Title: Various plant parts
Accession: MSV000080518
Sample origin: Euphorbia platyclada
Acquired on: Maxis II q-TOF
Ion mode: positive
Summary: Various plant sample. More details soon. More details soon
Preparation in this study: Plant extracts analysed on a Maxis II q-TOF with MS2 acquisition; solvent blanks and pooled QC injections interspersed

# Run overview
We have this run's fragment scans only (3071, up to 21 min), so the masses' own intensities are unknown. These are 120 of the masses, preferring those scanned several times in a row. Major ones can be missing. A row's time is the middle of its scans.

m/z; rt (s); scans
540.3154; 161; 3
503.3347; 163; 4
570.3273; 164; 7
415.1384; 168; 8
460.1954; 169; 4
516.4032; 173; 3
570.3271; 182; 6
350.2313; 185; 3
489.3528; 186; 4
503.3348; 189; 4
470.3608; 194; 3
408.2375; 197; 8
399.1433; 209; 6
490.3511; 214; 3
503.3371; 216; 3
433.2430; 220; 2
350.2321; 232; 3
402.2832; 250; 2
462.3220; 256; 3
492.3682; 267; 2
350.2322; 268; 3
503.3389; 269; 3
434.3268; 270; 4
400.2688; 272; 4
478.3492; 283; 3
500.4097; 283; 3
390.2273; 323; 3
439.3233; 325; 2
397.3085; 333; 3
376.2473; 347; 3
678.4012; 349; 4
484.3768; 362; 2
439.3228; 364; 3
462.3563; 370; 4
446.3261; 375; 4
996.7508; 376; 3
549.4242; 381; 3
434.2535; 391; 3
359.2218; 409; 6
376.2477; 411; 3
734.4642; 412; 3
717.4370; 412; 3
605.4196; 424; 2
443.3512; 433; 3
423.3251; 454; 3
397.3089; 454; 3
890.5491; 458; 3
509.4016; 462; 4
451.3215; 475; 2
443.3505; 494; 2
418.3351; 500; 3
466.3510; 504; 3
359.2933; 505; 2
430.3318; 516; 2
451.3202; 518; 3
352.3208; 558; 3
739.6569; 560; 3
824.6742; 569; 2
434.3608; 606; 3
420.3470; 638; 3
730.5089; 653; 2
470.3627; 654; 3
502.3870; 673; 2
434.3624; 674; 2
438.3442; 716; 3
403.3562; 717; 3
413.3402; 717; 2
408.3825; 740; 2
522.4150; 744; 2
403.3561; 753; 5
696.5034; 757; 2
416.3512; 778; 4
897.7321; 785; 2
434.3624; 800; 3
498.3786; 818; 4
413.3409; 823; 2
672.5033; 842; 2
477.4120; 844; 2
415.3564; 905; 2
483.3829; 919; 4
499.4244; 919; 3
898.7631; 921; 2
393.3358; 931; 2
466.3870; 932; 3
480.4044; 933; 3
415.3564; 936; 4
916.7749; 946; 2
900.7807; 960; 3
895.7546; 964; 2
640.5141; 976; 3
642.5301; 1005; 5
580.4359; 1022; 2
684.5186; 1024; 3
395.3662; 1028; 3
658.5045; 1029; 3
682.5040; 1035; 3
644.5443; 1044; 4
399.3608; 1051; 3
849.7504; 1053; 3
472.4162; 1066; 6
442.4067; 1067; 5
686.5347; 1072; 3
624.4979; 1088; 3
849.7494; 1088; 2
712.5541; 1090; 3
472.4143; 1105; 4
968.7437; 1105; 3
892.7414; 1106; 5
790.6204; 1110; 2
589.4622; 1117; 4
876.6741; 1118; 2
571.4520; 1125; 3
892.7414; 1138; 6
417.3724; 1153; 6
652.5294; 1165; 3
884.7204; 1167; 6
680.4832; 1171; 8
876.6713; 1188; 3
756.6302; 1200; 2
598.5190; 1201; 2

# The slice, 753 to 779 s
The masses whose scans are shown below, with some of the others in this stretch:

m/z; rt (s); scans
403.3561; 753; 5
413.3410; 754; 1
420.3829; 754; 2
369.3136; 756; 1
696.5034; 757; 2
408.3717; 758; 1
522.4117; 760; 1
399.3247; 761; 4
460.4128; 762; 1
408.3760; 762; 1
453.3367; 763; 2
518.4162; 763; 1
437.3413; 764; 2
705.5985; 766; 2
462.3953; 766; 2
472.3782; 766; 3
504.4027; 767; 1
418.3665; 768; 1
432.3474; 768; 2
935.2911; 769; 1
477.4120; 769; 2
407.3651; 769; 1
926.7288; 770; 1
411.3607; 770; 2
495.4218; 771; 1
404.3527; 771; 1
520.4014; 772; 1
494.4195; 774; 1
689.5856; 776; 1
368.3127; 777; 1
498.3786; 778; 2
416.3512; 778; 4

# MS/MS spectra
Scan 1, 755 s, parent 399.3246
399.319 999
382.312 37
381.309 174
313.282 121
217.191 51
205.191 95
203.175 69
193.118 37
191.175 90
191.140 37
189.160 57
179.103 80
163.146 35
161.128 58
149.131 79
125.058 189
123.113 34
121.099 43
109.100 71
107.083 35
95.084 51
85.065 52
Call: Candidate ion formulas, none certain: C22H43N2O4+, score 0.13. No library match.

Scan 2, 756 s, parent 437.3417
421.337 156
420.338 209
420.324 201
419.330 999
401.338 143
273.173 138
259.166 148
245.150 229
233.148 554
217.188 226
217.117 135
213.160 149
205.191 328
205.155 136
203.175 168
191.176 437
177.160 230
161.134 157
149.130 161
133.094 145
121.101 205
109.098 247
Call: Mass differences fit H2O to 419.330. Candidate ion formulas, none certain: C25H45N2O4+, score 0.13. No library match.

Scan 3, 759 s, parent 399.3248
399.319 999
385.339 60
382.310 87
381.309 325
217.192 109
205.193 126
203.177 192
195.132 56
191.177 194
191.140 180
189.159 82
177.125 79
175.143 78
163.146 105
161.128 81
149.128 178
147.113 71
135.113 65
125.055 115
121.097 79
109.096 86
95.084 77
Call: Candidate ion formulas, none certain: C22H43N2O4+, score 0.08. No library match.

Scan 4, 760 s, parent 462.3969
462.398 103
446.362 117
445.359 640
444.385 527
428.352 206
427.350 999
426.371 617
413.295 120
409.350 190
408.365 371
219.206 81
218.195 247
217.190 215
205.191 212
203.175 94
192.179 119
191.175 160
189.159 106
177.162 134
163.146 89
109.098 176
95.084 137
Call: Ion formula probably C29H52NO3+.

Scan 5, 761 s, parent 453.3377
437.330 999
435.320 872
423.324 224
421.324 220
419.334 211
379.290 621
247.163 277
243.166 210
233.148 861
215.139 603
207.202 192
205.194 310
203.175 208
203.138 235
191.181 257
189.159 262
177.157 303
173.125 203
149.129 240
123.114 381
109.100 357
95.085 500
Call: Ion formula probably C30H45O3+. A better scan would help confirm this.

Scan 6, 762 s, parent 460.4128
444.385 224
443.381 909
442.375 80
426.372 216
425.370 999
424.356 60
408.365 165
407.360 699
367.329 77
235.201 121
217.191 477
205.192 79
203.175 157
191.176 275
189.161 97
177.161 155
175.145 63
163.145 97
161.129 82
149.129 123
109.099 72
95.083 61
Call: Ion formula probably C30H54NO2+. Another ion of the same compound would help confirm this.

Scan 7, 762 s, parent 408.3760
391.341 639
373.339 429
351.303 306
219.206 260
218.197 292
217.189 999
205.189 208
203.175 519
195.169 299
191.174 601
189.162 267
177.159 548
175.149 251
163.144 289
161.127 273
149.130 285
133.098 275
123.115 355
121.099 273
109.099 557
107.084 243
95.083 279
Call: Mass differences fit H2O + NH3 to 373.339. No formula scored well. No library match.

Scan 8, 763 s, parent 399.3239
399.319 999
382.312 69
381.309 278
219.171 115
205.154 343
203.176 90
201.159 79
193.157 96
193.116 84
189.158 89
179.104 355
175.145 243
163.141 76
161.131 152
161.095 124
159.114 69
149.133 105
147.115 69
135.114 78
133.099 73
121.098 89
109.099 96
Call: Candidate ion formulas, none certain: C22H43N2O4+, score 0.20. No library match.

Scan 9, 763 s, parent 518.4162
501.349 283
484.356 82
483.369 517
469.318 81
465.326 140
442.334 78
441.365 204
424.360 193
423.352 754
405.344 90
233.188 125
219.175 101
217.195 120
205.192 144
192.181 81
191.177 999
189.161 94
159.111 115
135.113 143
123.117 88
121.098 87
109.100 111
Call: Composition C32H56NO4+; not identified further. A better scan would help confirm this.

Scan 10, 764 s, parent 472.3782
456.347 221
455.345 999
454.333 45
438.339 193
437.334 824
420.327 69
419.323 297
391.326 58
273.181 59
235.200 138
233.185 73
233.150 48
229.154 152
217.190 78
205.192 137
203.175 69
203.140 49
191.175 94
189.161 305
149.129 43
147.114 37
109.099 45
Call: Composition C30H50NO3+; not identified further. A better scan would help confirm this.

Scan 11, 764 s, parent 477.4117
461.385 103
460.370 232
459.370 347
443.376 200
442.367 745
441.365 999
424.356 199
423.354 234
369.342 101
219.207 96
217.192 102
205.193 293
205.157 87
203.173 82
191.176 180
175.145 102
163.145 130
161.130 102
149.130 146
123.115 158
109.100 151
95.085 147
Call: Ion formula probably C30H54NO3+. What was isolated is the M+1 isotope of that ion.

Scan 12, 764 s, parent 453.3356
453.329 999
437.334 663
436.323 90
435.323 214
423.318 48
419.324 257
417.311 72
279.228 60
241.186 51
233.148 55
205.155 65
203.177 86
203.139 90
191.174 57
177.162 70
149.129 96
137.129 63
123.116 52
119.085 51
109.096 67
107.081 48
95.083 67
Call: Mass differences fit H2O to 435.323, 2 H2O to 417.311. Candidate ion formulas, none certain: C25H45N2O5+, score 0.26. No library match.

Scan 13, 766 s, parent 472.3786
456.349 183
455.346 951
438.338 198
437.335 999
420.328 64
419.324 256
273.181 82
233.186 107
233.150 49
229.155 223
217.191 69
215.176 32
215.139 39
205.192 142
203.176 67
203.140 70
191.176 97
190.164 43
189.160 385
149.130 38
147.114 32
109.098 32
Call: Composition C30H50NO3+; not identified further. A better scan would help confirm this.

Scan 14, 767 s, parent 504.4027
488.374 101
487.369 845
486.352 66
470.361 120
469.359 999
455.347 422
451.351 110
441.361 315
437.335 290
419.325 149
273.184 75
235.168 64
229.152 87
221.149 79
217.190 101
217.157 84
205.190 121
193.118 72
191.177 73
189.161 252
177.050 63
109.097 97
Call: Composition C31H54NO4+; not identified further.

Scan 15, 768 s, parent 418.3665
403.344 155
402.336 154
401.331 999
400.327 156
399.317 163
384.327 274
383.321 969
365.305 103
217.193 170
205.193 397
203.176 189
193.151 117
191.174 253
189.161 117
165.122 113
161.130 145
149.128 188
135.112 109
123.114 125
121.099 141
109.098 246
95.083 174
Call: Ion formula probably C27H48NO2+.

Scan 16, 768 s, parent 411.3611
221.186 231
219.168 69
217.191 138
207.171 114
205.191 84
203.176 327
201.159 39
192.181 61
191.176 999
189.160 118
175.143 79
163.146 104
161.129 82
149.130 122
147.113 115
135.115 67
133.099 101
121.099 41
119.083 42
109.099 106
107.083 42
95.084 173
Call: Candidate ion formulas, none certain: C24H47N2O3+, score 0.17. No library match.

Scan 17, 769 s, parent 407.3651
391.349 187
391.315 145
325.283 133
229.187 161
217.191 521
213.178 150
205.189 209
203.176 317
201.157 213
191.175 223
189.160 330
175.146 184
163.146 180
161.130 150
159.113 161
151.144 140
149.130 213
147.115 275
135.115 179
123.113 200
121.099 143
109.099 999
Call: Candidate ion formulas, none certain: C25H47N2O2+, score 0.53. Top candidate: [M+H]+ of C25H46N2O2. If C25H47N2O2+: assigned ions: 325.283 C19H37N2O2+, 201.157 C10H21N2O2+, 163.146 C12H19+, 159.113 C7H15N2O2+, 147.115 C11H15+, 135.115 C10H15+, 109.099 C8H13+. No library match.

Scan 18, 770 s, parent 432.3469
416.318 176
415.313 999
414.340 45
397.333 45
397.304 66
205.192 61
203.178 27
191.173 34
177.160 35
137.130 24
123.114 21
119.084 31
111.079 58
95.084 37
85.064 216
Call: Ion formula probably C27H46NO3+. A better scan would help confirm this. Some main peaks are unassigned, so the spectrum may be mixed.

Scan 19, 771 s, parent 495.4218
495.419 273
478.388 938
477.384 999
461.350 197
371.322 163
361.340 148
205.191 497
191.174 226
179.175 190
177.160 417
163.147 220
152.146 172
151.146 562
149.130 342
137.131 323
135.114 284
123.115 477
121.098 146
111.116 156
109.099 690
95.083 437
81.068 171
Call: Ion formula probably C30H56NO4+. What was isolated is the M+1 isotope of that ion.

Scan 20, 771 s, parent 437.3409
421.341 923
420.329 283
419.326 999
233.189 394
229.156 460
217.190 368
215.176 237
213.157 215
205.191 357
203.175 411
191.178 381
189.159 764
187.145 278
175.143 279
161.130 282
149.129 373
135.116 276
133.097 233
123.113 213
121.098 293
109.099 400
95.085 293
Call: Candidate ion formulas, none certain: C25H45N2O4+, score 0.11; C22H49N2O4S+, score 0.09. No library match.

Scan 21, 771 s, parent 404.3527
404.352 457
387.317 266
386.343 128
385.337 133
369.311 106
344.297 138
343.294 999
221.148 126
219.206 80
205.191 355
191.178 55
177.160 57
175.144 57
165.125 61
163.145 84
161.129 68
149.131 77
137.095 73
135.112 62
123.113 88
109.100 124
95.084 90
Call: Ion formula probably C24H47NNaO2+. Another ion of the same compound would help confirm this. Confidence 0.51.
Annotated peaks:
165.125: C9H18NaO+
343.294: C22H40NaO+
386.343: C24H45NNaO+
404.352: precursor

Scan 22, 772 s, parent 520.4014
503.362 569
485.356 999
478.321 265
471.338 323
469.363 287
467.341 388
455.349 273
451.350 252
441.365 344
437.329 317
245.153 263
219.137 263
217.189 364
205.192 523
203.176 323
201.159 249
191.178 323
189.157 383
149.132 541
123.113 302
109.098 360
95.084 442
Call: Ion formula probably C31H54NO5+.

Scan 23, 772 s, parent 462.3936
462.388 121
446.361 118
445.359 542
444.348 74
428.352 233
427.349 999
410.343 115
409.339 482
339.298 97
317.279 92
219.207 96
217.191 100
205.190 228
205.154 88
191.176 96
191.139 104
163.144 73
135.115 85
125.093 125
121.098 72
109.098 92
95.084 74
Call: Ion formula probably C29H52NO3+. Another ion of the same compound would help confirm this. Some main peaks are unassigned, so the spectrum may be mixed.

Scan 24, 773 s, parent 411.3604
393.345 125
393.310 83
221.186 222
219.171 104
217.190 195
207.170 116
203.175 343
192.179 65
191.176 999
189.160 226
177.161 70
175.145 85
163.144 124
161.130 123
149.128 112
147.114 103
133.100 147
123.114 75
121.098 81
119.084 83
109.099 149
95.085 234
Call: Candidate ion formulas, none certain: C24H47N2O3+, score 0.23. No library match.

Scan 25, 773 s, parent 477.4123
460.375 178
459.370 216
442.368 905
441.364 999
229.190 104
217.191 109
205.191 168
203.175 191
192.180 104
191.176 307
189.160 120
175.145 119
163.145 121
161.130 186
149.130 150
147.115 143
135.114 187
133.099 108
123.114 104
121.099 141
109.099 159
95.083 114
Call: Composition C30H54NO3+; not identified further. What was isolated is the M+1 isotope of that ion.

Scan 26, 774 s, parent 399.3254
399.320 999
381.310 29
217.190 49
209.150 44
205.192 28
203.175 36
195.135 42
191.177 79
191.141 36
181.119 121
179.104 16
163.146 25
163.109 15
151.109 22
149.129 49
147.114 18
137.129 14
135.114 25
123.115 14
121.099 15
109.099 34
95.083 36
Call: Composition C27H43O2+; not identified further. A better scan would help confirm this.

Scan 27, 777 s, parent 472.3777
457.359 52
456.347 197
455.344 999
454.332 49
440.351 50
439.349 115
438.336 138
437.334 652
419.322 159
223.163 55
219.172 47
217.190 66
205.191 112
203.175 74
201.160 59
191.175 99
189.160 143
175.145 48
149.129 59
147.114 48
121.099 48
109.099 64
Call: Ion formula probably C30H50NO3+. A better scan would help confirm this.

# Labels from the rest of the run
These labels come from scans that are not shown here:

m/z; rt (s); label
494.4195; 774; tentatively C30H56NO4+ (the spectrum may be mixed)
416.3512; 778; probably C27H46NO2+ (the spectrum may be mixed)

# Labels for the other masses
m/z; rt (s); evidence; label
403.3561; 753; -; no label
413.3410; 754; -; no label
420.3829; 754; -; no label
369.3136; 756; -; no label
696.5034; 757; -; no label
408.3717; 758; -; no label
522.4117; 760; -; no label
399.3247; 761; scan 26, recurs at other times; probably C27H43O2+ (perhaps background, or a peak's tail)
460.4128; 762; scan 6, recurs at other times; tentatively C30H54NO2+ (perhaps background, or a peak's tail)
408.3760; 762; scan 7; no label
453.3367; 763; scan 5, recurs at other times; tentatively C30H45O3+ (perhaps background, or a peak's tail)
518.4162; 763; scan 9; probably C32H56NO4+
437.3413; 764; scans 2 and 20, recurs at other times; no label (perhaps background, or a peak's tail)
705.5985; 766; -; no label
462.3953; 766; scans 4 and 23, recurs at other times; tentatively C29H52NO3+ (perhaps background, or a peak's tail)
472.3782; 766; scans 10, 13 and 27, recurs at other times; probably C30H50NO3+ (perhaps background, or a peak's tail)
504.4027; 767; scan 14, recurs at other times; probably C31H54NO4+ (perhaps background, or a peak's tail)
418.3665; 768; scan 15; tentatively C27H48NO2+
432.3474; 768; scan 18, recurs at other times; tentatively C27H46NO3+ (the spectrum may be mixed) (perhaps background, or a peak's tail)
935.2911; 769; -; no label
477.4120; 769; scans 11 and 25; perhaps an isotope peak of C30H54NO3+
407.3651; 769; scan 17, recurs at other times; no label (perhaps background, or a peak's tail)
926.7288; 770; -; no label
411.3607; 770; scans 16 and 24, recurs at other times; no label (perhaps background, or a peak's tail)
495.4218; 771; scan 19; perhaps an isotope peak of C30H56NO4+
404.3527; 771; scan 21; tentatively C24H47NNaO2+
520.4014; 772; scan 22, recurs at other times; tentatively C31H54NO5+ (perhaps background, or a peak's tail)
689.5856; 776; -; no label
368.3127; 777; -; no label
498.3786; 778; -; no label